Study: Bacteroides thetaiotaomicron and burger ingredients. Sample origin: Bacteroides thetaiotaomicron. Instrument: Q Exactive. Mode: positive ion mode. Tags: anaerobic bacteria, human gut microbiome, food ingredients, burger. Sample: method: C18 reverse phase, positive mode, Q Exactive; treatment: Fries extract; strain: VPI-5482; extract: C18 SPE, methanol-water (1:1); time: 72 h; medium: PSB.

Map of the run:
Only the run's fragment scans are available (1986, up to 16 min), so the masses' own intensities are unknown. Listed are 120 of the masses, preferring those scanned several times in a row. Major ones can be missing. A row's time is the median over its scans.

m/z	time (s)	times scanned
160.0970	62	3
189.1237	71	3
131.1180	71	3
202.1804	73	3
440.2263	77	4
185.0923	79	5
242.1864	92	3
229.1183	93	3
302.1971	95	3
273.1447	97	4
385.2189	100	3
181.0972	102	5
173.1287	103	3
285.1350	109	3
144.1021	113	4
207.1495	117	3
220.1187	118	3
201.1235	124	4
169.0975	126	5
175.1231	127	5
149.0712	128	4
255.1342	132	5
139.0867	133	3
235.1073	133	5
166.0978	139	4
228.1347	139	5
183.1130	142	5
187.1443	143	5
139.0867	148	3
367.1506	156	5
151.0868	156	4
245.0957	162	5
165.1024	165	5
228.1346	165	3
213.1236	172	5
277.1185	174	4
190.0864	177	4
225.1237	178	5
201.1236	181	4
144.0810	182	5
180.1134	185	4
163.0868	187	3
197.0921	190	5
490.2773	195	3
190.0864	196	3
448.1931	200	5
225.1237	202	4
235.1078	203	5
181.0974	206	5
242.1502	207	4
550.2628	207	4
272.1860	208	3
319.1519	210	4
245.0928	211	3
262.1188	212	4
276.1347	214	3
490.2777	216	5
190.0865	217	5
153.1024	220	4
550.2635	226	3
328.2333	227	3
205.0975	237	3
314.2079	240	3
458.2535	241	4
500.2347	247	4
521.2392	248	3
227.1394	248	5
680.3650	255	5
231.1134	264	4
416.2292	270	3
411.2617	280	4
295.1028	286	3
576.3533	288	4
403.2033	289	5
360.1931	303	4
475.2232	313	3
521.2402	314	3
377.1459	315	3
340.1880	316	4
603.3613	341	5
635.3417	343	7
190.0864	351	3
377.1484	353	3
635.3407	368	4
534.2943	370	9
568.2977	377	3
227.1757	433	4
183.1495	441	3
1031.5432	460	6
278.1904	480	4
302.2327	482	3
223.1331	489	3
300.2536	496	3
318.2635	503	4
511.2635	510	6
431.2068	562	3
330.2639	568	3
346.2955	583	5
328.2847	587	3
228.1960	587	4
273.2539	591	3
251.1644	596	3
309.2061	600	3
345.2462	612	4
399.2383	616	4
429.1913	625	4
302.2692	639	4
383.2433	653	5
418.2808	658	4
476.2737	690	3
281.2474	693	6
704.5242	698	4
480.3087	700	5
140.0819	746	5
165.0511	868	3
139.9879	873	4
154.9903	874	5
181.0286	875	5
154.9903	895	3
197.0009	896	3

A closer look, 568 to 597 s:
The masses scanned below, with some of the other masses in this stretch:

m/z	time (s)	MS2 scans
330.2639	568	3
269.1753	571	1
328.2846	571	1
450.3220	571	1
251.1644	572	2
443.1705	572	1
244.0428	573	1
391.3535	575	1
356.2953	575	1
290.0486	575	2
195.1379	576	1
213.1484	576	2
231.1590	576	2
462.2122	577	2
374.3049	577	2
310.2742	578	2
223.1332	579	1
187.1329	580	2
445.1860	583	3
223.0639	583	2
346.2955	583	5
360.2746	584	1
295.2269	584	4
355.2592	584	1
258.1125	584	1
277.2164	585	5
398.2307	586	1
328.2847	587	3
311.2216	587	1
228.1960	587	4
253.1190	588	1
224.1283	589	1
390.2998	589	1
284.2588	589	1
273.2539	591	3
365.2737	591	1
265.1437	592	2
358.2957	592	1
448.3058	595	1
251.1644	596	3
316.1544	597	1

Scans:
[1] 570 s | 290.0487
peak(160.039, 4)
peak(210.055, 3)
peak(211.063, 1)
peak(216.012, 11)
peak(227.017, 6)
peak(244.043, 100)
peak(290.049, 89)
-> Ion C14H12NO4S+, likely [M+H]+ of C14H11NO4S; structure open.
Annotated peaks: 216.012: C11H6NO2S+ | 227.017: C13H7O2S+ | 244.043: C13H10NO2S+ | 290.049: C14H12NO4S+ (precursor)

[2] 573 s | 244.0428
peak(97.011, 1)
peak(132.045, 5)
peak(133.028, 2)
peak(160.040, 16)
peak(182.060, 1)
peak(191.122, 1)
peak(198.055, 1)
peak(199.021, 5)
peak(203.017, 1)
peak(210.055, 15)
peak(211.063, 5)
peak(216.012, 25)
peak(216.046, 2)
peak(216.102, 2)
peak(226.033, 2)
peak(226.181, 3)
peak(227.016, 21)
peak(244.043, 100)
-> Ion C13H10NO2S+, likely [M+H]+ of C13H9NO2S; structure open.
Possible structures for C13H9NO2S [M+H]+ (probability): 3-ethylbenzo[f][1,2]benzothiazole-4,9-dione, CCc1nsc2c1C(=O)c1ccccc1C2=O (0.18) | N=C1CCSC2=C1C(=O)c1ccccc1C2=O (in silico) (0.05) | not listed (0.77)
Annotated peaks: 97.011: C5H5S+ | 132.045: C8H6NO+ | 133.028: C8H5O2+ | 160.040: C9H6NO2+ | 182.060: C12H8NO+ | 198.055: C12H8NO2+ | 199.021: C12H7OS+ | 203.017: C11H7O2S+ | 210.055: C13H8NO2+ | 211.063: C13H9NO2+• | 216.012: C11H6NO2S+ | 226.033: C13H8NOS+ | 227.016: C13H7O2S+ | 244.043: C13H10NO2S+ (precursor)

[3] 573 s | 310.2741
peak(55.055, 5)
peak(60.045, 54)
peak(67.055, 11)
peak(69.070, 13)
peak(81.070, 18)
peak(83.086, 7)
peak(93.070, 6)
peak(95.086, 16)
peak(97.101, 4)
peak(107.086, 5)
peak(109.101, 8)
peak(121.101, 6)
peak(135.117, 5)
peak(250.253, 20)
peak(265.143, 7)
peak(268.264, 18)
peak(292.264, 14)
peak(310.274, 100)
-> Composition C19H36NO2+; not identified further.
Annotated peaks: 55.055: C4H7+ | 60.045: C2H6NO+ | 67.055: C5H7+ | 69.070: C5H9+ | 81.070: C6H9+ | 83.086: C6H11+ | 93.070: C7H9+ | 95.086: C7H11+ | 97.101: C7H13+ | 107.086: C8H11+ | 109.101: C8H13+ | 121.101: C9H13+ | 135.117: C10H15+ | 250.253: C17H32N+ | 268.264: C17H34NO+ | 292.264: C19H34NO+ | 310.274: C19H36NO2+ (precursor)

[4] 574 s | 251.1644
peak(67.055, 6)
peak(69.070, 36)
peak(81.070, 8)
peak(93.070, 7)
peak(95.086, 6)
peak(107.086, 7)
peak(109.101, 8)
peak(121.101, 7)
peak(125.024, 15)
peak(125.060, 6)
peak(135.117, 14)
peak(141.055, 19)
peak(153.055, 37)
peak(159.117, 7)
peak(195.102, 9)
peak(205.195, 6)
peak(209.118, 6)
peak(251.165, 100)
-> Composition C15H23O3+; not identified further.
Annotated peaks: 67.055: C5H7+ | 69.070: C5H9+ | 81.070: C6H9+ | 93.070: C7H9+ | 95.086: C7H11+ | 107.086: C8H11+ | 109.101: C8H13+ | 121.101: C9H13+ | 125.024: C6H5O3+ | 125.060: C7H9O2+ | 135.117: C10H15+ | 141.055: C7H9O3+ | 153.055: C8H9O3+ | 159.117: C12H15+ | 195.102: C11H15O3+ | 209.118: C12H17O3+ | 251.165: C15H23O3+ (precursor)

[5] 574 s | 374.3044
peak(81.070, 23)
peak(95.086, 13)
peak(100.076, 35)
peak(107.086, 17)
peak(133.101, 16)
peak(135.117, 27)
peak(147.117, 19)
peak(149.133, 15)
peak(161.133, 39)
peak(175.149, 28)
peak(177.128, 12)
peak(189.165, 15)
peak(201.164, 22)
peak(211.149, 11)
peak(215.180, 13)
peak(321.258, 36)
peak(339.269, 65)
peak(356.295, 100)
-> Level 3: related to the [M+H-H2O]+ ion of ChenoDeoxyCholic acid, CC(CCC(=O)O)C1CCC2C3C(O)CC4CC(O)CCC4(C)C3CCC12C, with +HN -O (-0.9840 Da). Ion formula C24H40NO2+. The scaffold is a hypothesis.
Annotated peaks: 81.070: C6H9+ | 95.086: C7H11+ | 100.076: C5H10NO+ | 107.086: C8H11+ | 133.101: C10H13+ | 135.117: C10H15+ | 147.117: C11H15+ | 149.133: C11H17+ | 161.133: C12H17+ | 175.149: C13H19+ | 177.128: C12H17O+ | 189.165: C14H21+ | 201.164: C15H21+ | 215.180: C16H23+ | 321.258: C24H33+ | 339.269: C24H35O+ | 356.295: C24H38NO+

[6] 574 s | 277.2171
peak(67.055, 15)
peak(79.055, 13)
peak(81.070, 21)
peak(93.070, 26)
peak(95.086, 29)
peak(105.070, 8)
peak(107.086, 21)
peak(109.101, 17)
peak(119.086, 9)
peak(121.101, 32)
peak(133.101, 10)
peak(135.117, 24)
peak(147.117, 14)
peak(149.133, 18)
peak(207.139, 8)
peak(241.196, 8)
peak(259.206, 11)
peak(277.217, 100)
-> Composition C18H29O2+; not identified further. Likely class: Fatty Acyls.
Annotated peaks: 67.055: C5H7+ | 79.055: C6H7+ | 81.070: C6H9+ | 93.070: C7H9+ | 95.086: C7H11+ | 105.070: C8H9+ | 107.086: C8H11+ | 109.101: C8H13+ | 119.086: C9H11+ | 121.101: C9H13+ | 133.101: C10H13+ | 135.117: C10H15+ | 147.117: C11H15+ | 149.133: C11H17+ | 207.139: C13H19O2+ | 241.196: C18H25+ | 259.206: C18H27O+ | 277.217: C18H29O2+ (precursor)

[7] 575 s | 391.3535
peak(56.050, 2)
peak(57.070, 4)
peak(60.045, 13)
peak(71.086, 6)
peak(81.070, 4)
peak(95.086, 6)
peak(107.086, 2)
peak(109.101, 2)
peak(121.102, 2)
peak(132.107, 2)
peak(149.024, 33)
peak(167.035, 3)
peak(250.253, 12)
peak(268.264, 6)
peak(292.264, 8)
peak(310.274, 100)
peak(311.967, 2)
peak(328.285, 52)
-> Fragments with one fitting formula: 95.086 C7H11+, 71.086 C5H11+, 60.045 C2H6NO+.

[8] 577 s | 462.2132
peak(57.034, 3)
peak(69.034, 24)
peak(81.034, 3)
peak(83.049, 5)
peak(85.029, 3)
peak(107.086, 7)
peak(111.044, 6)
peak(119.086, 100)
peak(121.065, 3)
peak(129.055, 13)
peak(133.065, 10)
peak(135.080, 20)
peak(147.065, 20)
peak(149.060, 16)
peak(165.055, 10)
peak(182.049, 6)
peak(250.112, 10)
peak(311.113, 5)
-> Ion C24H32NO8+, likely [M+NH4]+ of C24H28O8; structure open.
Annotated peaks: 69.034: C4H5O+ | 83.049: C5H7O+ | 107.086: C8H11+ | 111.044: C6H7O2+ | 119.086: C9H11+ | 129.055: C6H9O3+ | 133.065: C9H9O+ | 135.080: C9H11O+ | 147.065: C6H11O4+ | 149.060: C9H9O2+ | 165.055: C9H9O3+ | 311.113: C15H19O7+

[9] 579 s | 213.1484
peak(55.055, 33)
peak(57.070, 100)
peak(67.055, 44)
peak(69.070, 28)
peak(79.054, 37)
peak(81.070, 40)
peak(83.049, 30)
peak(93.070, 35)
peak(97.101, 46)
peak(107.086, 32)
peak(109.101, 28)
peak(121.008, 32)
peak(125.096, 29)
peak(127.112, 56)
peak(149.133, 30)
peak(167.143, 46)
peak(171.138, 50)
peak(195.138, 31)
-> Composition C12H21O3+; not identified further.
Annotated peaks: 55.055: C4H7+ | 57.070: C4H9+ | 67.055: C5H7+ | 69.070: C5H9+ | 79.054: C6H7+ | 81.070: C6H9+ | 83.049: C5H7O+ | 93.070: C7H9+ | 97.101: C7H13+ | 107.086: C8H11+ | 109.101: C8H13+ | 125.096: C8H13O+ | 127.112: C8H15O+ | 149.133: C11H17+ | 167.143: C11H19O+ | 171.138: C10H19O2+ | 195.138: C12H19O2+

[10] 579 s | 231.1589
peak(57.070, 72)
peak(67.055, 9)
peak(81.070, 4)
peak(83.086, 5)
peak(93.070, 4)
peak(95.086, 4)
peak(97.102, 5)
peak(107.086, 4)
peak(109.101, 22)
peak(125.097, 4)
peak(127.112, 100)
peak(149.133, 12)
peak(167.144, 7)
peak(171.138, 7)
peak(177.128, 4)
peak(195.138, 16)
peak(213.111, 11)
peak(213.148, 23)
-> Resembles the [M+H]+ spectrum of MG 8:0 (m/z 219.1591); the precursor differs by +C. Ion C12H23O4+, neutral C12H22O4. Treat the relationship as a lead only.
Annotated peaks: 57.070: C4H9+ | 67.055: C5H7+ | 83.086: C6H11+ | 95.086: C7H11+ | 109.101: C8H13+ | 127.112: C8H15O+ | 213.148: C12H21O3+

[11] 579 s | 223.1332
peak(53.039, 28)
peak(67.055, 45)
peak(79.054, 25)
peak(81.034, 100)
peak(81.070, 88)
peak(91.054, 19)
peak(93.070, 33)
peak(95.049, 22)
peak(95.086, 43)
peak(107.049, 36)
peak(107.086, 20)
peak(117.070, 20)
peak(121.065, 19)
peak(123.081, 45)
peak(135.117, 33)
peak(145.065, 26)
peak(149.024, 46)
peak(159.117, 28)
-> Composition C13H19O3+; not identified further.
Annotated peaks: 53.039: C4H5+ | 67.055: C5H7+ | 79.054: C6H7+ | 81.034: C5H5O+ | 81.070: C6H9+ | 91.054: C7H7+ | 93.070: C7H9+ | 95.049: C6H7O+ | 95.086: C7H11+ | 107.049: C7H7O+ | 107.086: C8H11+ | 117.070: C9H9+ | 121.065: C8H9O+ | 123.081: C8H11O+ | 135.117: C10H15+ | 145.065: C10H9O+ | 159.117: C12H15+

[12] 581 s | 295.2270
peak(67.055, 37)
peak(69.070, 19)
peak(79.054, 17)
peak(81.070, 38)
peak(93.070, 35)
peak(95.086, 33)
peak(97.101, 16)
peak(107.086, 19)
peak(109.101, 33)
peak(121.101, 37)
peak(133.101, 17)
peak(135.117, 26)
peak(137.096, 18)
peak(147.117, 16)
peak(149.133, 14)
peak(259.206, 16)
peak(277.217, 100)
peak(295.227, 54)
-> Composition C18H31O3+; not identified further.
Annotated peaks: 67.055: C5H7+ | 69.070: C5H9+ | 79.054: C6H7+ | 81.070: C6H9+ | 93.070: C7H9+ | 95.086: C7H11+ | 97.101: C7H13+ | 107.086: C8H11+ | 109.101: C8H13+ | 121.101: C9H13+ | 133.101: C10H13+ | 135.117: C10H15+ | 137.096: C9H13O+ | 147.117: C11H15+ | 149.133: C11H17+ | 259.206: C18H27O+ | 277.217: C18H29O2+ | 295.227: C18H31O3+ (precursor)

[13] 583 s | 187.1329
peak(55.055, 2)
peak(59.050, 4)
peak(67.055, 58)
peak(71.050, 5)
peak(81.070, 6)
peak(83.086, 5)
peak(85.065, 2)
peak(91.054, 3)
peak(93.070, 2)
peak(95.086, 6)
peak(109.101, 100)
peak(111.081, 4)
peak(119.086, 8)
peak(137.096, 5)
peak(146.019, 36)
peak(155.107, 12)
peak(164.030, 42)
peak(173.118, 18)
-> Ion C10H19O3+, likely [M+H]+ of C10H18O3; structure open.
Possible structures for C10H18O3 [M+H]+ (probability): Methyl 9-oxononanoate, COC(=O)CCCCCCCC=O (0.33) | not listed (0.67)
Annotated peaks: 59.050: C3H7O+ | 67.055: C5H7+ | 71.050: C4H7O+ | 81.070: C6H9+ | 83.086: C6H11+ | 95.086: C7H11+ | 109.101: C8H13+ | 119.086: C9H11+ | 137.096: C9H13O+ | 155.107: C9H15O2+ | 173.118: C9H17O3+

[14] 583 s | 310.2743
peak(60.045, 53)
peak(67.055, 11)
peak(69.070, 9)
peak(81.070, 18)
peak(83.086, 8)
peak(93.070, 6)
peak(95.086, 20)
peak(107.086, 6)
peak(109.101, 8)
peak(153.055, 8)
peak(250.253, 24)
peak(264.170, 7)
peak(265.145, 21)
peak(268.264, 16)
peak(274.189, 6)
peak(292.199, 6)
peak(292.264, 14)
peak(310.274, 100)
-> Composition C19H36NO2+; not identified further.
Annotated peaks: 60.045: C2H6NO+ | 67.055: C5H7+ | 69.070: C5H9+ | 81.070: C6H9+ | 83.086: C6H11+ | 93.070: C7H9+ | 95.086: C7H11+ | 107.086: C8H11+ | 109.101: C8H13+ | 250.253: C17H32N+ | 268.264: C17H34NO+ | 292.264: C19H34NO+ | 310.274: C19H36NO2+ (precursor)

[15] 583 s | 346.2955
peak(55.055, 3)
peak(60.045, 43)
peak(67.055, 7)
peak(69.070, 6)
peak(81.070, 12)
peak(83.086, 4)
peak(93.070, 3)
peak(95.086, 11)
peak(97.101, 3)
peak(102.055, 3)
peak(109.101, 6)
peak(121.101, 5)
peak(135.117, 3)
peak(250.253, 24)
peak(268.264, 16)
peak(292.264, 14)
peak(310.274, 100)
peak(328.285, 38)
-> Ion C19H40NO4+, likely [M+H]+ of C19H39NO4; structure open.
Annotated peaks: 60.045: C2H6NO+ | 67.055: C5H7+ | 69.070: C5H9+ | 81.070: C6H9+ | 83.086: C6H11+ | 95.086: C7H11+ | 109.101: C8H13+ | 121.101: C9H13+ | 250.253: C17H32N+ | 268.264: C17H34NO+ | 292.264: C19H34NO+ | 310.274: C19H36NO2+ | 328.285: C19H38NO3+

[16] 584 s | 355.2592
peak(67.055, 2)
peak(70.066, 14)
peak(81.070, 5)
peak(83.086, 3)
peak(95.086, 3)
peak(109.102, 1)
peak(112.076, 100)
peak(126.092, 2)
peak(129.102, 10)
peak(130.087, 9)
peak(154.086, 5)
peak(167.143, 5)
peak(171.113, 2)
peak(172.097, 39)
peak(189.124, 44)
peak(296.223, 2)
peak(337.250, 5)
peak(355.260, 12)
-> Composition C19H35N2O4+; not identified further.
Annotated peaks: 70.066: C4H8N+ | 81.070: C6H9+ | 112.076: C6H10NO+ | 129.102: C6H13N2O+ | 130.087: C6H12NO2+ | 154.086: C8H12NO2+ | 167.143: C11H19O+ | 172.097: C8H14NO3+ | 189.124: C8H17N2O3+ | 337.250: C19H33N2O3+ | 355.260: C19H35N2O4+ (precursor)

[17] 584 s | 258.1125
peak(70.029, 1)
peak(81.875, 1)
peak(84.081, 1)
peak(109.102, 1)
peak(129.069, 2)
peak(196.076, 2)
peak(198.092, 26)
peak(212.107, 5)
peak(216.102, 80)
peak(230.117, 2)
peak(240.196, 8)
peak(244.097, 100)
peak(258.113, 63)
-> Ion C15H16NO3+, likely [M+H]+ of C15H15NO3; structure open.
Annotated peaks: 198.092: C13H12NO+ | 212.107: C14H14NO+ | 216.102: C13H14NO2+ | 244.097: C14H14NO3+ | 258.113: C15H16NO3+ (precursor)

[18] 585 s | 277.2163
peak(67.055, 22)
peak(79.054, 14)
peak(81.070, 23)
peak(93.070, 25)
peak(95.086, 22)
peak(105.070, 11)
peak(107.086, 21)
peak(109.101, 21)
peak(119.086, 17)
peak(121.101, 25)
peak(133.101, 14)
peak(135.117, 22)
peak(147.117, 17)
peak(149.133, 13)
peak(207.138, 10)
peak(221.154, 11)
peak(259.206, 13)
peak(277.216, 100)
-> Composition C18H29O2+; not identified further.
Annotated peaks: 67.055: C5H7+ | 79.054: C6H7+ | 81.070: C6H9+ | 93.070: C7H9+ | 95.086: C7H11+ | 105.070: C8H9+ | 107.086: C8H11+ | 109.101: C8H13+ | 119.086: C9H11+ | 121.101: C9H13+ | 133.101: C10H13+ | 135.117: C10H15+ | 147.117: C11H15+ | 149.133: C11H17+ | 207.138: C13H19O2+ | 221.154: C14H21O2+ | 259.206: C18H27O+ | 277.216: C18H29O2+ (precursor)

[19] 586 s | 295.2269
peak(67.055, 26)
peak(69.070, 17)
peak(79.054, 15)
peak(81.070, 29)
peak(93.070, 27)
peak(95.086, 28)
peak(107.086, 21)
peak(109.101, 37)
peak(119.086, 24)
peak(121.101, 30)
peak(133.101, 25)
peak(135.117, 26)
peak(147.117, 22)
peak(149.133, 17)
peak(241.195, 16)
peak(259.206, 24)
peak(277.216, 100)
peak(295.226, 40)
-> Composition C18H31O3+; not identified further.
Annotated peaks: 67.055: C5H7+ | 69.070: C5H9+ | 79.054: C6H7+ | 81.070: C6H9+ | 93.070: C7H9+ | 95.086: C7H11+ | 107.086: C8H11+ | 109.101: C8H13+ | 119.086: C9H11+ | 121.101: C9H13+ | 133.101: C10H13+ | 135.117: C10H15+ | 147.117: C11H15+ | 149.133: C11H17+ | 241.195: C18H25+ | 259.206: C18H27O+ | 277.216: C18H29O2+ | 295.226: C18H31O3+ (precursor)

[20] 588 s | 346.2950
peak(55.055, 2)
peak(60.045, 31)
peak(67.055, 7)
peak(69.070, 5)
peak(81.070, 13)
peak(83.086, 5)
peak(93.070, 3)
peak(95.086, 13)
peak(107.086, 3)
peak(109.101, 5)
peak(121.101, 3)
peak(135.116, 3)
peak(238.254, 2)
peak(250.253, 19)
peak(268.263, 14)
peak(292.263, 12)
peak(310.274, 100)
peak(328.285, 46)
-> Ion C19H40NO4+, likely [M+H]+ of C19H39NO4; structure open.
Annotated peaks: 60.045: C2H6NO+ | 67.055: C5H7+ | 69.070: C5H9+ | 81.070: C6H9+ | 83.086: C6H11+ | 95.086: C7H11+ | 109.101: C8H13+ | 250.253: C17H32N+ | 268.263: C17H34NO+ | 292.263: C19H34NO+ | 310.274: C19H36NO2+ | 328.285: C19H38NO3+

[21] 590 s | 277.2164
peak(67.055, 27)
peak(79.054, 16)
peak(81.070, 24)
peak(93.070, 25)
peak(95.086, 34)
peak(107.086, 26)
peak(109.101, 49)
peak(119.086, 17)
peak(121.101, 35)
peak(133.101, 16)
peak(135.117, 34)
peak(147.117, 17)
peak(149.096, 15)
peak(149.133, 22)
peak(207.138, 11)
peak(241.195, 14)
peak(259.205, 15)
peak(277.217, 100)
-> Composition C18H29O2+; not identified further.
Annotated peaks: 67.055: C5H7+ | 79.054: C6H7+ | 81.070: C6H9+ | 93.070: C7H9+ | 95.086: C7H11+ | 107.086: C8H11+ | 109.101: C8H13+ | 119.086: C9H11+ | 121.101: C9H13+ | 133.101: C10H13+ | 135.117: C10H15+ | 147.117: C11H15+ | 149.096: C10H13O+ | 149.133: C11H17+ | 207.138: C13H19O2+ | 241.195: C18H25+ | 259.205: C18H27O+ | 277.217: C18H29O2+ (precursor)

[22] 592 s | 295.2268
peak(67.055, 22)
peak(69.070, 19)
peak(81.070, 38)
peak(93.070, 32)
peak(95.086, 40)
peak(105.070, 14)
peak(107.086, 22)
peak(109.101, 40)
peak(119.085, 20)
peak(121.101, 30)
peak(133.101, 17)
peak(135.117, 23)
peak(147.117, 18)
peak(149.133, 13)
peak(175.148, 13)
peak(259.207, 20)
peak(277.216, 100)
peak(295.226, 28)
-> Composition C18H31O3+; not identified further.
Annotated peaks: 67.055: C5H7+ | 69.070: C5H9+ | 81.070: C6H9+ | 93.070: C7H9+ | 95.086: C7H11+ | 105.070: C8H9+ | 107.086: C8H11+ | 109.101: C8H13+ | 119.085: C9H11+ | 121.101: C9H13+ | 133.101: C10H13+ | 135.117: C10H15+ | 147.117: C11H15+ | 149.133: C11H17+ | 175.148: C13H19+ | 259.207: C18H27O+ | 277.216: C18H29O2+ | 295.226: C18H31O3+ (precursor)

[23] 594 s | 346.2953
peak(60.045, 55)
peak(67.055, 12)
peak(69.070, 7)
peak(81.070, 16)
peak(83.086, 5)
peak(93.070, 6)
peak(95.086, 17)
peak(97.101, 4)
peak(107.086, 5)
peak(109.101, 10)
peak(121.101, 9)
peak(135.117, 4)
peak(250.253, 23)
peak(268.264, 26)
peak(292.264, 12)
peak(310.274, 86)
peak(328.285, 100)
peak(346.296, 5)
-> Ion C19H40NO4+, likely [M+H]+ of C19H39NO4; structure open.
Annotated peaks: 60.045: C2H6NO+ | 67.055: C5H7+ | 69.070: C5H9+ | 81.070: C6H9+ | 83.086: C6H11+ | 93.070: C7H9+ | 95.086: C7H11+ | 97.101: C7H13+ | 107.086: C8H11+ | 109.101: C8H13+ | 121.101: C9H13+ | 135.117: C10H15+ | 250.253: C17H32N+ | 268.264: C17H34NO+ | 292.264: C19H34NO+ | 310.274: C19H36NO2+ | 328.285: C19H38NO3+ | 346.296: C19H40NO4+ (precursor)

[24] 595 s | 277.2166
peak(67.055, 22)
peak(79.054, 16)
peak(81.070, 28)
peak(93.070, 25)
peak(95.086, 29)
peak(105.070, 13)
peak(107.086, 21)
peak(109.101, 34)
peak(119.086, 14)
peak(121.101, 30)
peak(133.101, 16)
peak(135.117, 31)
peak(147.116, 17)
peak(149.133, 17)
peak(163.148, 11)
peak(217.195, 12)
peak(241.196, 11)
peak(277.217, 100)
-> Composition C18H29O2+; not identified further.
Annotated peaks: 67.055: C5H7+ | 79.054: C6H7+ | 81.070: C6H9+ | 93.070: C7H9+ | 95.086: C7H11+ | 105.070: C8H9+ | 107.086: C8H11+ | 109.101: C8H13+ | 119.086: C9H11+ | 121.101: C9H13+ | 133.101: C10H13+ | 135.117: C10H15+ | 147.116: C11H15+ | 149.133: C11H17+ | 163.148: C12H19+ | 217.195: C16H25+ | 241.196: C18H25+ | 277.217: C18H29O2+ (precursor)

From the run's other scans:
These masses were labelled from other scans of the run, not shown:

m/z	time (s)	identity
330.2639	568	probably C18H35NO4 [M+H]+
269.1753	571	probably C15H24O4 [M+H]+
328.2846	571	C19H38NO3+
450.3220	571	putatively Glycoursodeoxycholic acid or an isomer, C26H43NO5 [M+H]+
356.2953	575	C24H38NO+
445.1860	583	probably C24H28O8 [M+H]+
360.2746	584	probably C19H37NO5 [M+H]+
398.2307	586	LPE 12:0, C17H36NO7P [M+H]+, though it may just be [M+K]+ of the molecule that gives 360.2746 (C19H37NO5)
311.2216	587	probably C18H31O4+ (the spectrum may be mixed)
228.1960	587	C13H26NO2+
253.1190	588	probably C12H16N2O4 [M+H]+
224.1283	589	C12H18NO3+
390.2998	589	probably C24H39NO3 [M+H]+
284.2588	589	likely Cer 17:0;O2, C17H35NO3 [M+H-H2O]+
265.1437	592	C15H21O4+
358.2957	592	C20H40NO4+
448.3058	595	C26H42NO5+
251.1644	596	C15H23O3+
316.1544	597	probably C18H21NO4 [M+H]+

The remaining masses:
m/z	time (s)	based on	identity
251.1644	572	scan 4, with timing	probably [M+H-H2O]+ of the molecule that gives 269.1753 (C15H24O4)
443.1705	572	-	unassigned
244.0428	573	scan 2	probably C13H9NO2S [M+H]+
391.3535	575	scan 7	unassigned
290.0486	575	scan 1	probably C14H11NO4S [M+H]+
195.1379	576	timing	probably [M+H-2H2O]+ of the molecule that gives 231.1590 (C12H22O4)
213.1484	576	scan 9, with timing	probably [M+H-H2O]+ of the molecule that gives 231.1590 (C12H22O4)
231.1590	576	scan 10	probably C12H22O4 [M+H]+
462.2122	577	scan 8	probably C24H28O8 [M+NH4]+
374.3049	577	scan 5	C24H40NO2+
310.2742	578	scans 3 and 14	C19H36NO2+
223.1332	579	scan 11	C13H19O3+
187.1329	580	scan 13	probably C10H18O3 [M+H]+
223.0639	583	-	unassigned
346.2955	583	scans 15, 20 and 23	probably C19H39NO4 [M+H]+
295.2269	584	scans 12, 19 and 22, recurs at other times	C18H31O3+ (perhaps background, or a peak's tail)
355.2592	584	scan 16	C19H35N2O4+
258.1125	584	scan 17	probably C15H15NO3 [M+H]+
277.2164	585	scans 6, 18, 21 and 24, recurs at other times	C18H29O2+ (perhaps background, or a peak's tail)
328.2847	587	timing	probably [M+H-H2O]+ of the molecule that gives 346.2955 (C19H39NO4)
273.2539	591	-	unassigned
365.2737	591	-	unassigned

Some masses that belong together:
- At 571 s, 2 masses probably come from one molecule, C15H24O4: 269.1753 [M+H]+ and 251.1644 [M+H-H2O]+.
- At 576 s, 3 masses probably come from one molecule, C12H22O4: 231.1590 [M+H]+, 213.1484 [M+H-H2O]+ and 195.1379 [M+H-2H2O]+.
- At 583 s, 2 masses probably come from one molecule, C19H39NO4: 346.2955 [M+H]+ and 328.2847 [M+H-H2O]+.